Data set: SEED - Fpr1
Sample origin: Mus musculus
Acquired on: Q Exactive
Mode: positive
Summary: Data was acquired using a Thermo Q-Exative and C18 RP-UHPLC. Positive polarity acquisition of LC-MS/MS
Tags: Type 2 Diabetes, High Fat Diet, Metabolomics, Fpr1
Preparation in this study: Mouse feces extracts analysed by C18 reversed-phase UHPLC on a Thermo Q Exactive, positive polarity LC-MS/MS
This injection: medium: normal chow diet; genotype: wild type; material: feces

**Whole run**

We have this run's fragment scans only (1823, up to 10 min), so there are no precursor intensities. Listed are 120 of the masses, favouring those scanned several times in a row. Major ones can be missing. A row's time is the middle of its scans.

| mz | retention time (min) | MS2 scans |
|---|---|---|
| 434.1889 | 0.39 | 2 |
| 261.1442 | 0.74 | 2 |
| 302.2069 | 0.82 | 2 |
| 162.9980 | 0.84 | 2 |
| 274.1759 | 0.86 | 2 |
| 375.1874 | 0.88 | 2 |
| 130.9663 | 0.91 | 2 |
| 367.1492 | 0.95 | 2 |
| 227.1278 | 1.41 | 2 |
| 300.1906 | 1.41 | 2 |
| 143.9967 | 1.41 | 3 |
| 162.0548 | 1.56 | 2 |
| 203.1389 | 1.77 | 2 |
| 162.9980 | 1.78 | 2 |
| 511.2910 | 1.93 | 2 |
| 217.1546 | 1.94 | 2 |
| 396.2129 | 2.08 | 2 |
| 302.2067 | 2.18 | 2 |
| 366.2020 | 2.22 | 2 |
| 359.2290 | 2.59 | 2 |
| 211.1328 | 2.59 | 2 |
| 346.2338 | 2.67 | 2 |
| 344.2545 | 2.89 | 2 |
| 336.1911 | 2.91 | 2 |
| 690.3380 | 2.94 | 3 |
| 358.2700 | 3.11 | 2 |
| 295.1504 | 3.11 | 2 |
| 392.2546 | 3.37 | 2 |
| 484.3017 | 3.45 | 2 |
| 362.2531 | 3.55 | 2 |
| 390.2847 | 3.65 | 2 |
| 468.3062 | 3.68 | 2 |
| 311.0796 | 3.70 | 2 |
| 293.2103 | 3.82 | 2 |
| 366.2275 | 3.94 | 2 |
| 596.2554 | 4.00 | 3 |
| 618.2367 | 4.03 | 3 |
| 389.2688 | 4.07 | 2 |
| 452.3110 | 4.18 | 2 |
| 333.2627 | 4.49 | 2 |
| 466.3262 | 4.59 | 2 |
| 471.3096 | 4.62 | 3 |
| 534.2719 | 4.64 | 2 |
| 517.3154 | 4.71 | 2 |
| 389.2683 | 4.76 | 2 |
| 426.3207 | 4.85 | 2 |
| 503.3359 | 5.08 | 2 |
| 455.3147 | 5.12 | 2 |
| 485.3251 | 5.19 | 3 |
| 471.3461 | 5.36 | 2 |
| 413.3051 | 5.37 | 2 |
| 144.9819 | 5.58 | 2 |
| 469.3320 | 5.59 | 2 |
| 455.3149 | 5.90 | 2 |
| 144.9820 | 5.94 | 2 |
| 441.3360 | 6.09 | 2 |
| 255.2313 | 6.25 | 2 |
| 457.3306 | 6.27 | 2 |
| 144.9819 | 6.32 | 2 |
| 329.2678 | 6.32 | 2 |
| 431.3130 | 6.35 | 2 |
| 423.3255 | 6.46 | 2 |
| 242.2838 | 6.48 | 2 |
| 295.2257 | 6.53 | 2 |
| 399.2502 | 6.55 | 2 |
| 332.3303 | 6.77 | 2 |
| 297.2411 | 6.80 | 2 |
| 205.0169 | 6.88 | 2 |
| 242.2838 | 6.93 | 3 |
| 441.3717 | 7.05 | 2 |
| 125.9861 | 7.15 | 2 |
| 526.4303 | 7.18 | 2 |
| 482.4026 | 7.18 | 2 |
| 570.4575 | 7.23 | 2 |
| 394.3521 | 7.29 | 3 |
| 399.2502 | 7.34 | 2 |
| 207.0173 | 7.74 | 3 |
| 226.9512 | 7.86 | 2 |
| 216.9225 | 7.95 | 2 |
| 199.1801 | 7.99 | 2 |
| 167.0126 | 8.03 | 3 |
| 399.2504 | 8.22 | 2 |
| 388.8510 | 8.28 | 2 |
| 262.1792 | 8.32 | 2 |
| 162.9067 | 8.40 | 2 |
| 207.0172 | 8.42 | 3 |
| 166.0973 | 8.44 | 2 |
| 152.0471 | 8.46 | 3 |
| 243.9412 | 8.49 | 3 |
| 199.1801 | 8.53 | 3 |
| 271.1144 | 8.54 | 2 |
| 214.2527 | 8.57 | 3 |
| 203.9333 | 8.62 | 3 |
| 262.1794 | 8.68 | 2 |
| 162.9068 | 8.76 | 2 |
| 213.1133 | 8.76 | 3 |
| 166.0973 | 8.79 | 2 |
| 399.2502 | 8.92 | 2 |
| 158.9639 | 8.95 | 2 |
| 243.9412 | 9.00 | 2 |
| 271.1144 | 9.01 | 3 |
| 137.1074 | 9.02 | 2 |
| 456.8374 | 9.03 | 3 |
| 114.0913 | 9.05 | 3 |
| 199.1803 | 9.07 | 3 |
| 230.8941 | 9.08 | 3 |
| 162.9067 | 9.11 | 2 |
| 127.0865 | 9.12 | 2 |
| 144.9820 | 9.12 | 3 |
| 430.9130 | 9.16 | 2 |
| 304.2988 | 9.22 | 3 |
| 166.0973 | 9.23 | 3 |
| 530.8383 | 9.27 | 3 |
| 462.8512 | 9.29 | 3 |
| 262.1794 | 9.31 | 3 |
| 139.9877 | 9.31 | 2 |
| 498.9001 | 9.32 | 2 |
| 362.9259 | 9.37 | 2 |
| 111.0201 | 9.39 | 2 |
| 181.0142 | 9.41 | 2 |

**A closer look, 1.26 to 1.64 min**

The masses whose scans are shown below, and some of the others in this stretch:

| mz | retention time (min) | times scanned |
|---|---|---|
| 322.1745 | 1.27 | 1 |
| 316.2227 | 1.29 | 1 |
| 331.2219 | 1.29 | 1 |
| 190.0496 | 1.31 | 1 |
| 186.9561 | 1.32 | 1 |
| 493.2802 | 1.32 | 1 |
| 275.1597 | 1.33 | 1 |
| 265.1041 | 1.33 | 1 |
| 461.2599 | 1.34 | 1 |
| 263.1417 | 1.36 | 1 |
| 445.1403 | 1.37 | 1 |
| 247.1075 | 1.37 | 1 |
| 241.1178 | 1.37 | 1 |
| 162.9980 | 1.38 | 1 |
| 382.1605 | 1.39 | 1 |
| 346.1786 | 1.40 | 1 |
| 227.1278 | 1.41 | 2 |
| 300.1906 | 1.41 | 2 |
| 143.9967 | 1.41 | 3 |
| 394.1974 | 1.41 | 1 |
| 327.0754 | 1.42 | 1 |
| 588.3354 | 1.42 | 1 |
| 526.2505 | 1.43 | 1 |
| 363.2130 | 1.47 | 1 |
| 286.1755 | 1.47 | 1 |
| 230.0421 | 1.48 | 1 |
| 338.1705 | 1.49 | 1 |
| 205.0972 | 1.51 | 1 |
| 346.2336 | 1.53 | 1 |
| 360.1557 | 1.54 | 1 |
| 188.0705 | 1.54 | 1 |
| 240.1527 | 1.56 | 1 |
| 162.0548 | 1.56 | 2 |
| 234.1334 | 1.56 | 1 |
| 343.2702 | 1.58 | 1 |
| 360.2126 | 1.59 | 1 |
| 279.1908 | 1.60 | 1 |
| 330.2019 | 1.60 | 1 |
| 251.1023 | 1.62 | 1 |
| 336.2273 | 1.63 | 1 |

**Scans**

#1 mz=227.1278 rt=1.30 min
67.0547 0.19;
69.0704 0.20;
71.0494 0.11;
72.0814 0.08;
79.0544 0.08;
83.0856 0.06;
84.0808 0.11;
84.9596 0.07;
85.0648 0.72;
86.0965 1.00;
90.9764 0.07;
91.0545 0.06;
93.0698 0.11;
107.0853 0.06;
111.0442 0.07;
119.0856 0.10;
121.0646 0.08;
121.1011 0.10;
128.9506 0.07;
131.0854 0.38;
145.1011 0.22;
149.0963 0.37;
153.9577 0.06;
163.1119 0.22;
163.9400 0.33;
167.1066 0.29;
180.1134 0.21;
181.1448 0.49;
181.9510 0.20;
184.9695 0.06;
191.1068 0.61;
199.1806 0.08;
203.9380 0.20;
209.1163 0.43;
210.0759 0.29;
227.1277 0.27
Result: Neutral losses: 2 H2O to 191.1068, C2H4O2 to 167.1066, CH2O2 + H2O to 163.1119. Low-mass fragments fit 163.1119 C11H15O+, 149.0963 C10H13O+, 121.1011 C9H13+, 119.0856 C9H11+, 111.0442 C6H7O2+, 107.0853 C8H11+, 93.0698 C7H9+, 91.0545 C7H7+, 86.0965 C5H12N+, 85.0648 C5H9O+, 84.0808 C5H10N+, 83.0856 C6H11+, 79.0544 C6H7+, 72.0814 C4H10N+, 71.0494 C4H7O+, 69.0704 C5H9+, 67.0547 C5H7+. Often a marker: 86.0965 (leucine or isoleucine immonium); isomers are possible.

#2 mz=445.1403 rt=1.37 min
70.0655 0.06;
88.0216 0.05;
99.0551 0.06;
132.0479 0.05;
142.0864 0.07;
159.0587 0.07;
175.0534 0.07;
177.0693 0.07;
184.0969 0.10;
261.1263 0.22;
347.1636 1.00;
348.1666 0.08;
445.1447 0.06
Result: C15H30N2O9PS+; most likely C15H29N2O9PS as [M+H]+. No structure assigned. Class: Carboxylic acids and derivatives.
Peak formulas, by exact mass: 70.0655: C4H8N+; 88.0216: C3H6NS+; 99.0551: C4H7N2O+; 132.0479: C5H10NOS+; 142.0864: C7H12NO2+; 159.0587: C6H11N2OS+; 184.0969: C9H14NO3+; 347.1636: C15H27N2O5S+; 445.1447: C15H30N2O9PS+ (precursor)
Structure candidates for C15H29N2O9PS [M+H]+, most likely first: CC(O)CC(=O)SCCNC(=O)CCNC(=O)C(O)C(C)(C)COP(=O)(O)O (in silico), p=17%; none of these, p=83%

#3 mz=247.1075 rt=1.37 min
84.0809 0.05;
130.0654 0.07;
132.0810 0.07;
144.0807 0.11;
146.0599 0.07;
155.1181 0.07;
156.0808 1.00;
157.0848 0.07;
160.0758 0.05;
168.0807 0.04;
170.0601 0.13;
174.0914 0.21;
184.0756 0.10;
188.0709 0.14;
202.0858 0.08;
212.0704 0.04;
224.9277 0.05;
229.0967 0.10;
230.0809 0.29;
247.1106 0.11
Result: C13H15N2O3+; most likely C13H14N2O3 as [M+H]+. No structure assigned.
Peak formulas, by exact mass: 84.0809: C5H10N+; 130.0654: C9H8N+; 132.0810: C9H10N+; 144.0807: C10H10N+; 146.0599: C9H8NO+; 156.0808: C11H10N+; 160.0758: C10H10NO+; 168.0807: C12H10N+; 170.0601: C11H8NO+; 174.0914: C11H12NO+; 184.0756: C12H10NO+; 188.0709: C11H10NO2+; 202.0858: C12H12NO2+; 212.0704: C13H10NO2+; 229.0967: C13H13N2O2+; 230.0809: C13H12NO3+; 247.1106: C13H15N2O3+ (precursor)
Structure candidates for C13H14N2O3 [M+H]+, most likely first: O=C(O)C1Cc2c([nH]c3ccccc23)C(CO)N1, p=43%; 2-amino-5-(1H-indol-3-yl)-4-oxopentanoic acid, NC(CC(=O)Cc1c[nH]c2ccccc12)C(=O)O, p=4%; none of these, p=53%

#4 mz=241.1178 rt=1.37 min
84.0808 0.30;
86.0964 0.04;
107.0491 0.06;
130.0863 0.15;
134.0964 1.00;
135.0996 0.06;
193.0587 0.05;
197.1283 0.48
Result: C11H17N2O4+; most likely C11H16N2O4 as [M+H]+. No structure assigned.
Peak formulas, by exact mass: 84.0808: C5H10N+; 86.0964: C5H12N+; 107.0491: C7H7O+; 130.0863: C6H12NO2+; 134.0964: C9H12N+; 197.1283: C10H17N2O2+
Structure candidates for C11H16N2O4 [M+H]+, most likely first: NC(CCCCn1cccc1C(=O)O)C(=O)O (in silico), p=12%; none of these, p=88%

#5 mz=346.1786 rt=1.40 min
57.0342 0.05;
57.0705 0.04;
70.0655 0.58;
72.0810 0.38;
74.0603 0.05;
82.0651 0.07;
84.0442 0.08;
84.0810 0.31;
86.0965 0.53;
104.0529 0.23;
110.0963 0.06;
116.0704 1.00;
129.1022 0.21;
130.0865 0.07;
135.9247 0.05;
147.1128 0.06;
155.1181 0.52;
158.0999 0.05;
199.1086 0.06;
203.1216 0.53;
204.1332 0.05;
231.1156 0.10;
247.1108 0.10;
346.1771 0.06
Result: [M+H]+ of C15H27N3O4S; a weak lead is Val-Met-Pro, CSCCC(NC(=O)C(N)C(C)C)C(=O)N1CCCC1C(=O)O or something close to it. Class: Carboxylic acids and derivatives.
Peak formulas, by exact mass: 57.0342: C3H5O+; 57.0705: C4H9+; 70.0655: C4H8N+; 72.0810: C4H10N+; 74.0603: C3H8NO+; 82.0651: C5H8N+; 84.0442: C4H6NO+; 84.0810: C5H10N+; 86.0965: C5H12N+; 104.0529: C4H10NS+; 110.0963: C7H12N+; 116.0704: C5H10NO2+; 129.1022: C6H13N2O+; 130.0865: C6H12NO2+; 147.1128: C6H15N2O2+; 155.1181: C8H15N2O+; 158.0999: C8H16NS+; 199.1086: C9H15N2O3+; 203.1216: C9H19N2OS+; 204.1332: C8H18N3O3+; 231.1156: C10H19N2O2S+; 247.1108: C10H19N2O3S+; 346.1771: C15H28N3O4S+ (precursor)
Structure candidates for C15H27N3O4S [M+H]+, most likely first: Val-Met-Pro, CSCCC(NC(=O)C(N)C(C)C)C(=O)N1CCCC1C(=O)O, p=41%; none of these, p=59%

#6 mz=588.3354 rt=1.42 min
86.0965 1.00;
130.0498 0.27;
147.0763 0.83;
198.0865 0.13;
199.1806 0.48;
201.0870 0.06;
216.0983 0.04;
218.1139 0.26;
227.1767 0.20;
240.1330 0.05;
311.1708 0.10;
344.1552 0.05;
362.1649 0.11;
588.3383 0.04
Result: C25H46N7O9+; most likely C25H45N7O9 as [M+H]+. No structure assigned. Class: Polypeptides.
Peak formulas, by exact mass: 86.0965: C5H12N+; 130.0498: C5H8NO3+; 147.0763: C5H11N2O3+; 198.0865: C8H12N3O3+; 199.1806: C11H23N2O+; 201.0870: C8H13N2O4+; 344.1552: C13H22N5O6+; 362.1649: C13H24N5O7+; 588.3383: C25H46N7O9+ (precursor)

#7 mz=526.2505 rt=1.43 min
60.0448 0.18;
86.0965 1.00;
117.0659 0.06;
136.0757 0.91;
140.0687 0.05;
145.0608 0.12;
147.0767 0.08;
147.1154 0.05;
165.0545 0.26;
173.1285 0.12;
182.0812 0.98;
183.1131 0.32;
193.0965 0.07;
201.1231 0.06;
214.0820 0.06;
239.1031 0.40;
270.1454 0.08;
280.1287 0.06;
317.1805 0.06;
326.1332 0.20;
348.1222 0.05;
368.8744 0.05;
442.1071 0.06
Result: C23H36N5O9+; most likely C23H35N5O9 as [M+H]+. No structure assigned. Class: Polypeptides.
Peak formulas, by exact mass: 60.0448: C2H6NO+; 86.0965: C5H12N+; 117.0659: C4H9N2O2+; 136.0757: C8H10NO+; 145.0608: C5H9N2O3+; 147.0767: C5H11N2O3+; 165.0545: C9H9O3+; 173.1285: C8H17N2O2+; 182.0812: C9H12NO3+; 183.1131: C9H15N2O2+; 193.0965: C10H13N2O2+; 201.1231: C9H17N2O3+; 214.0820: C8H12N3O4+; 239.1031: C11H15N2O4+; 270.1454: C12H20N3O4+; 280.1287: C13H18N3O4+; 317.1805: C13H25N4O5+; 326.1332: C14H20N3O6+; 348.1222: C21H18NO4+
Structure candidates for C23H35N5O9 [M+H]+, most likely first: CC(C)CC(N)C(=O)NC(CO)C(=O)NC(CO)C(=O)NCC(=O)NC(Cc1ccc(O)cc1)C(=O)O (in silico), p=21%; none of these, p=79%

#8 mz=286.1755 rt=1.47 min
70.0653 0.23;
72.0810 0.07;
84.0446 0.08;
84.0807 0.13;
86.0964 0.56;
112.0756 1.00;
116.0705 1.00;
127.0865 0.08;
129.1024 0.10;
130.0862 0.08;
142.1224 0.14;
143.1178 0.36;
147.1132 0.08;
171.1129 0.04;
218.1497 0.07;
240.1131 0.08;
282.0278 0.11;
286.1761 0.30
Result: C13H24N3O4+; most likely C13H23N3O4 as [M+H]+. No structure assigned. Class: Carboxylic acids and derivatives.
Peak formulas, by exact mass: 70.0653: C4H8N+; 72.0810: C4H10N+; 84.0446: C4H6NO+; 84.0807: C5H10N+; 86.0964: C5H12N+; 112.0756: C6H10NO+; 116.0705: C5H10NO2+; 127.0865: C6H11N2O+; 129.1024: C6H13N2O+; 130.0862: C6H12NO2+; 142.1224: C8H16NO+; 143.1178: C7H15N2O+; 147.1132: C6H15N2O2+; 171.1129: C8H15N2O2+; 218.1497: C9H20N3O3+; 286.1761: C13H24N3O4+ (precursor)
Structure candidates for C13H23N3O4 [M+H]+, most likely first: Gly-Ile-Pro, CCC(C)C(NC(=O)CN)C(=O)N1CCCC1C(=O)O, p=8%; Gly-Leu-Pro, CC(C)CC(NC(=O)CN)C(=O)N1CCCC1C(=O)O, p=5%; none of these, p=87%

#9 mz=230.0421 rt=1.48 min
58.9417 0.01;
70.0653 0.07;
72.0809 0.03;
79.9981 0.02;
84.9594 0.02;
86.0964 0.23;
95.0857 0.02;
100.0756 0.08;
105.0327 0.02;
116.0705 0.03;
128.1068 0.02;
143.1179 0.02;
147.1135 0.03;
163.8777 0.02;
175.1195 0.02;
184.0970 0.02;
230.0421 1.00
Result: Ion formula C10H9NNaO4+; adduct and structure open. This ion alone may not settle the call.

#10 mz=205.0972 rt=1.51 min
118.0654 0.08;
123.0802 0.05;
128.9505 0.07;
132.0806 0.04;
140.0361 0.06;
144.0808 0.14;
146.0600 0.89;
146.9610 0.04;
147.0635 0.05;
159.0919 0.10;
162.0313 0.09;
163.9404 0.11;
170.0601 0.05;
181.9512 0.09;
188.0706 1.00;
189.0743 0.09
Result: Formula C11H12N2O2, ion [M+H]+. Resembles Tryptophan (NC(Cc1c[nH]c2ccccc12)C(=O)O) but not peak for peak; possibly an isomer. Could also be O=C(O)CNCc1c[nH]c2ccccc12.
Peak formulas, by exact mass: 118.0654: C8H8N+; 132.0806: C9H10N+; 144.0808: C10H10N+; 146.0600: C9H8NO+; 159.0919: C10H11N2+; 170.0601: C11H8NO+; 188.0706: C11H10NO2+

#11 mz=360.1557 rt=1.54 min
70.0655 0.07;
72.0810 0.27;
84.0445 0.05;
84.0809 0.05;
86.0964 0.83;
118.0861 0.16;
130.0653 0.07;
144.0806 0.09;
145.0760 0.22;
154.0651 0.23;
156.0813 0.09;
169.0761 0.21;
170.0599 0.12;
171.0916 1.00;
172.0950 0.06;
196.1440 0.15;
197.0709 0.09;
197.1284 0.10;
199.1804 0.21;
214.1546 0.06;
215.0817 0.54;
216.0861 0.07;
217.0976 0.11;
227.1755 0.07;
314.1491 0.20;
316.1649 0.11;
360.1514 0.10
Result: C18H22N3O5+; most likely C18H21N3O5 as [M+H]+. No structure assigned.
Peak formulas, by exact mass: 70.0655: C4H8N+; 72.0810: C4H10N+; 84.0445: C4H6NO+; 84.0809: C5H10N+; 86.0964: C5H12N+; 118.0861: C5H12NO2+; 130.0653: C9H8N+; 144.0806: C10H10N+; 145.0760: C9H9N2+; 154.0651: C11H8N+; 156.0813: C11H10N+; 169.0761: C11H9N2+; 170.0599: C11H8NO+; 171.0916: C11H11N2+; 196.1440: C10H18N3O+; 197.0709: C12H9N2O+; 197.1284: C10H17N2O2+; 215.0817: C12H11N2O2+; 217.0976: C12H13N2O2+; 314.1491: C17H20N3O3+; 316.1649: C17H22N3O3+; 360.1514: C18H22N3O5+ (precursor)
Structure candidates for C18H21N3O5 [M+H]+, most likely first: CC(C)C(NC(=O)C1Cc2c([nH]c3ccccc23)C(C(=O)O)N1)C(=O)O (in silico), p=10%; none of these, p=90%

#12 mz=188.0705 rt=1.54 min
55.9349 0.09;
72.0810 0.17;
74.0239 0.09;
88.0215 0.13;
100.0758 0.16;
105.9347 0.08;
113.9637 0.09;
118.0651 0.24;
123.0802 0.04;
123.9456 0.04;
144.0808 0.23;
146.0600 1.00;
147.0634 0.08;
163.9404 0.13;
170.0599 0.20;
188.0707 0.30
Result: Appears at about the same time as scan 10, and together they fit one molecule, C11H12N2O2, as [M+H]+ there and [M+H-NH3]+ here. The ion is then C11H10NO2+.
Peak formulas, by exact mass: 74.0239: C2H4NO2+; 118.0651: C8H8N+; 144.0808: C10H10N+; 146.0600: C9H8NO+; 170.0599: C11H8NO+; 188.0707: C11H10NO2+ (precursor)

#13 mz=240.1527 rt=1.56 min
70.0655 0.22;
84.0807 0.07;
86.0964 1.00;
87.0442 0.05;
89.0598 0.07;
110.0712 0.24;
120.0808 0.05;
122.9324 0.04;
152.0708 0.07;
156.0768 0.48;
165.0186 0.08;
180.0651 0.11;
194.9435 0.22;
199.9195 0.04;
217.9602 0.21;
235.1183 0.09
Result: Low-mass fragments fit 110.0712 C5H8N3+, 86.0964 C5H12N+, 84.0807 C5H10N+, 70.0655 C4H8N+. Often a marker: 110.0712 (histidine immonium), 86.0964 (leucine or isoleucine immonium), 70.0655 (proline immonium); isomers are possible.

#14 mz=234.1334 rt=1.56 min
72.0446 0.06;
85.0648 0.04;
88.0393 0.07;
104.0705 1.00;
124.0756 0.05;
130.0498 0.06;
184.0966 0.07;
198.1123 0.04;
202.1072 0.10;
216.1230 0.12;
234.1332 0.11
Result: Ion formula C10H20NO5+; adduct and structure open. Class: Carboxylic acids and derivatives.
Peak formulas, by exact mass: 72.0446: C3H6NO+; 85.0648: C5H9O+; 88.0393: C3H6NO2+; 104.0705: C4H10NO2+; 124.0756: C7H10NO+; 130.0498: C5H8NO3+; 184.0966: C9H14NO3+; 198.1123: C10H16NO3+; 202.1072: C9H16NO4+; 216.1230: C10H18NO4+; 234.1332: C10H20NO5+ (precursor)

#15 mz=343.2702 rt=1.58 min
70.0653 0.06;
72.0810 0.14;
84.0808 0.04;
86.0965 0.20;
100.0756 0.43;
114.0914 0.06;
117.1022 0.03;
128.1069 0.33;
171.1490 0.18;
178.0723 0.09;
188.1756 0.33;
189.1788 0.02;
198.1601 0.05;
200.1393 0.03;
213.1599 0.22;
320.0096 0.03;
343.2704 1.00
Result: C17H35N4O3+; most likely C17H34N4O3 as [M+H]+. No structure assigned.
Peak formulas, by exact mass: 70.0653: C4H8N+; 72.0810: C4H10N+; 84.0808: C5H10N+; 86.0965: C5H12N+; 100.0756: C5H10NO+; 114.0914: C6H12NO+; 117.1022: C5H13N2O+; 128.1069: C7H14NO+; 171.1490: C9H19N2O+; 188.1756: C9H22N3O+; 198.1601: C10H20N3O+; 200.1393: C9H18N3O2+; 213.1599: C11H21N2O2+; 343.2704: C17H35N4O3+ (precursor)

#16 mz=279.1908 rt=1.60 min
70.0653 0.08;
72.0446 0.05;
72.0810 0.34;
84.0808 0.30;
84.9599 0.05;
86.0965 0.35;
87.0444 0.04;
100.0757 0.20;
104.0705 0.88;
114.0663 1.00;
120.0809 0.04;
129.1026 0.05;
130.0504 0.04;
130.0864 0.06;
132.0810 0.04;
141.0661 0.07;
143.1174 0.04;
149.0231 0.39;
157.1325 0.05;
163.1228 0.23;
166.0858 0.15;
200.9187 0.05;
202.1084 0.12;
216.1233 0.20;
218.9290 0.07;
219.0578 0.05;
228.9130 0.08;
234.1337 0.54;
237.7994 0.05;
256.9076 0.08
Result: Neutral losses: C2H7N to 234.1337. Low-mass fragments fit 163.1228 C10H15N2+, 130.0864 C6H12NO2+, 104.0705 C4H10NO2+, 100.0757 C5H10NO+, 86.0965 C5H12N+, 84.0808 C5H10N+, 72.0810 C4H10N+, 70.0653 C4H8N+. Often a marker: 86.0965 (leucine or isoleucine immonium), 84.0808 (lysine or pipecolate immonium); isomers are possible.

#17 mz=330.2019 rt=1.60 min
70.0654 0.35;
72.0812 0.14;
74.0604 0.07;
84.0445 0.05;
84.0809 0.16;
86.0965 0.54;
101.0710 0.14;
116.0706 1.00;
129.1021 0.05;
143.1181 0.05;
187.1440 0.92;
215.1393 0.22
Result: C15H28N3O5+; most likely C15H27N3O5 as [M+H]+. No structure assigned.
Peak formulas, by exact mass: 70.0654: C4H8N+; 72.0812: C4H10N+; 74.0604: C3H8NO+; 84.0445: C4H6NO+; 84.0809: C5H10N+; 86.0965: C5H12N+; 101.0710: C4H9N2O+; 116.0706: C5H10NO2+; 129.1021: C6H13N2O+; 143.1181: C7H15N2O+; 187.1440: C9H19N2O2+; 215.1393: C10H19N2O3+
Structure candidates for C15H27N3O5 [M+H]+, most likely first: Thr-Ile-Pro, CCC(C)C(NC(=O)C(N)C(C)O)C(=O)N1CCCC1C(=O)O, p=17%; Thr-Leu-Pro, CC(C)CC(NC(=O)C(N)C(C)O)C(=O)N1CCCC1C(=O)O, p=9%; none of these, p=74%

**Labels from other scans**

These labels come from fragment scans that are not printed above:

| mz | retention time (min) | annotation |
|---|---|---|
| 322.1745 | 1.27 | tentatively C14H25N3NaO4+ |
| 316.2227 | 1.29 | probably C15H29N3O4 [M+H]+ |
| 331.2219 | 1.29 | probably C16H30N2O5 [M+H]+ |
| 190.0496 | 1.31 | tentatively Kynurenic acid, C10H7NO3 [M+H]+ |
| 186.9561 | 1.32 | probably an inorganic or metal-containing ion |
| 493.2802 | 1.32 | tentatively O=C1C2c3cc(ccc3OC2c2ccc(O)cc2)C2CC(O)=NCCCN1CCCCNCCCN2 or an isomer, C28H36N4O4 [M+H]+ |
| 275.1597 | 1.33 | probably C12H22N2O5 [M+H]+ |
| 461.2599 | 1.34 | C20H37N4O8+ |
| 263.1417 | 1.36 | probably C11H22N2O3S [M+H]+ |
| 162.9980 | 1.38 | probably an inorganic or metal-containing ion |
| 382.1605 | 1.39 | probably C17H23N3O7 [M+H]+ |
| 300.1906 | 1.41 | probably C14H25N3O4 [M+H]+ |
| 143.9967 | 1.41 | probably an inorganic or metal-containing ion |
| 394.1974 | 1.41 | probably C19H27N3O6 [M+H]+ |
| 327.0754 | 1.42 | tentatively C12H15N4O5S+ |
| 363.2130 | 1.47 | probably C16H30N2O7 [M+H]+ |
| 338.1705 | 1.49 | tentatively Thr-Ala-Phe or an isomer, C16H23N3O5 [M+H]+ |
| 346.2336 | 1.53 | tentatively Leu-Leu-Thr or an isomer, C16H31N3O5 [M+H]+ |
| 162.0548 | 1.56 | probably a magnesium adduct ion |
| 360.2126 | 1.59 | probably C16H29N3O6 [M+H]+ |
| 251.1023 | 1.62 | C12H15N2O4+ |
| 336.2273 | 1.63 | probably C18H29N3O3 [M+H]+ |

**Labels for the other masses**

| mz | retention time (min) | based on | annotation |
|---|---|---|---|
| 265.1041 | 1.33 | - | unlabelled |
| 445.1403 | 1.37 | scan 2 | probably C15H29N2O9PS [M+H]+ |
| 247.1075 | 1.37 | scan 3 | probably C13H14N2O3 [M+H]+ |
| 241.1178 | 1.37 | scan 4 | probably C11H16N2O4 [M+H]+ |
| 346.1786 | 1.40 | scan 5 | tentatively Val-Met-Pro or an isomer, C15H27N3O4S [M+H]+ |
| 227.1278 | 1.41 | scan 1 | unlabelled |
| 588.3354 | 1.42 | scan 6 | probably C25H45N7O9 [M+H]+ |
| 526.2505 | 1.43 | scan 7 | probably C23H35N5O9 [M+H]+ |
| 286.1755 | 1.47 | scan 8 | probably C13H23N3O4 [M+H]+ |
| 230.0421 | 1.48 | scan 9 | probably C10H9NNaO4+ |
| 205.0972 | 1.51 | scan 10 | tentatively Tryptophan or an isomer, C11H12N2O2 [M+H]+ |
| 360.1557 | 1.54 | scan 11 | probably C18H21N3O5 [M+H]+ |
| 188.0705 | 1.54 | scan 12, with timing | probably [M+H-NH3]+ of the molecule that gives 205.0972 (tentatively Tryptophan or an isomer) |
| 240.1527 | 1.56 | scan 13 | unlabelled |
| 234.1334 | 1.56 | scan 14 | C10H20NO5+ |
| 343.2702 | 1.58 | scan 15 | probably C17H34N4O3 [M+H]+ |
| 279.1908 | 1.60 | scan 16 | unlabelled |
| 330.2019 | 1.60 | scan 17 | probably C15H27N3O5 [M+H]+ |

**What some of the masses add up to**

- At 1.51 min, 2 masses probably come from one molecule, tentatively Tryptophan or an isomer (C11H12N2O2): 205.0972 [M+H]+ and 188.0705 [M+H-NH3]+.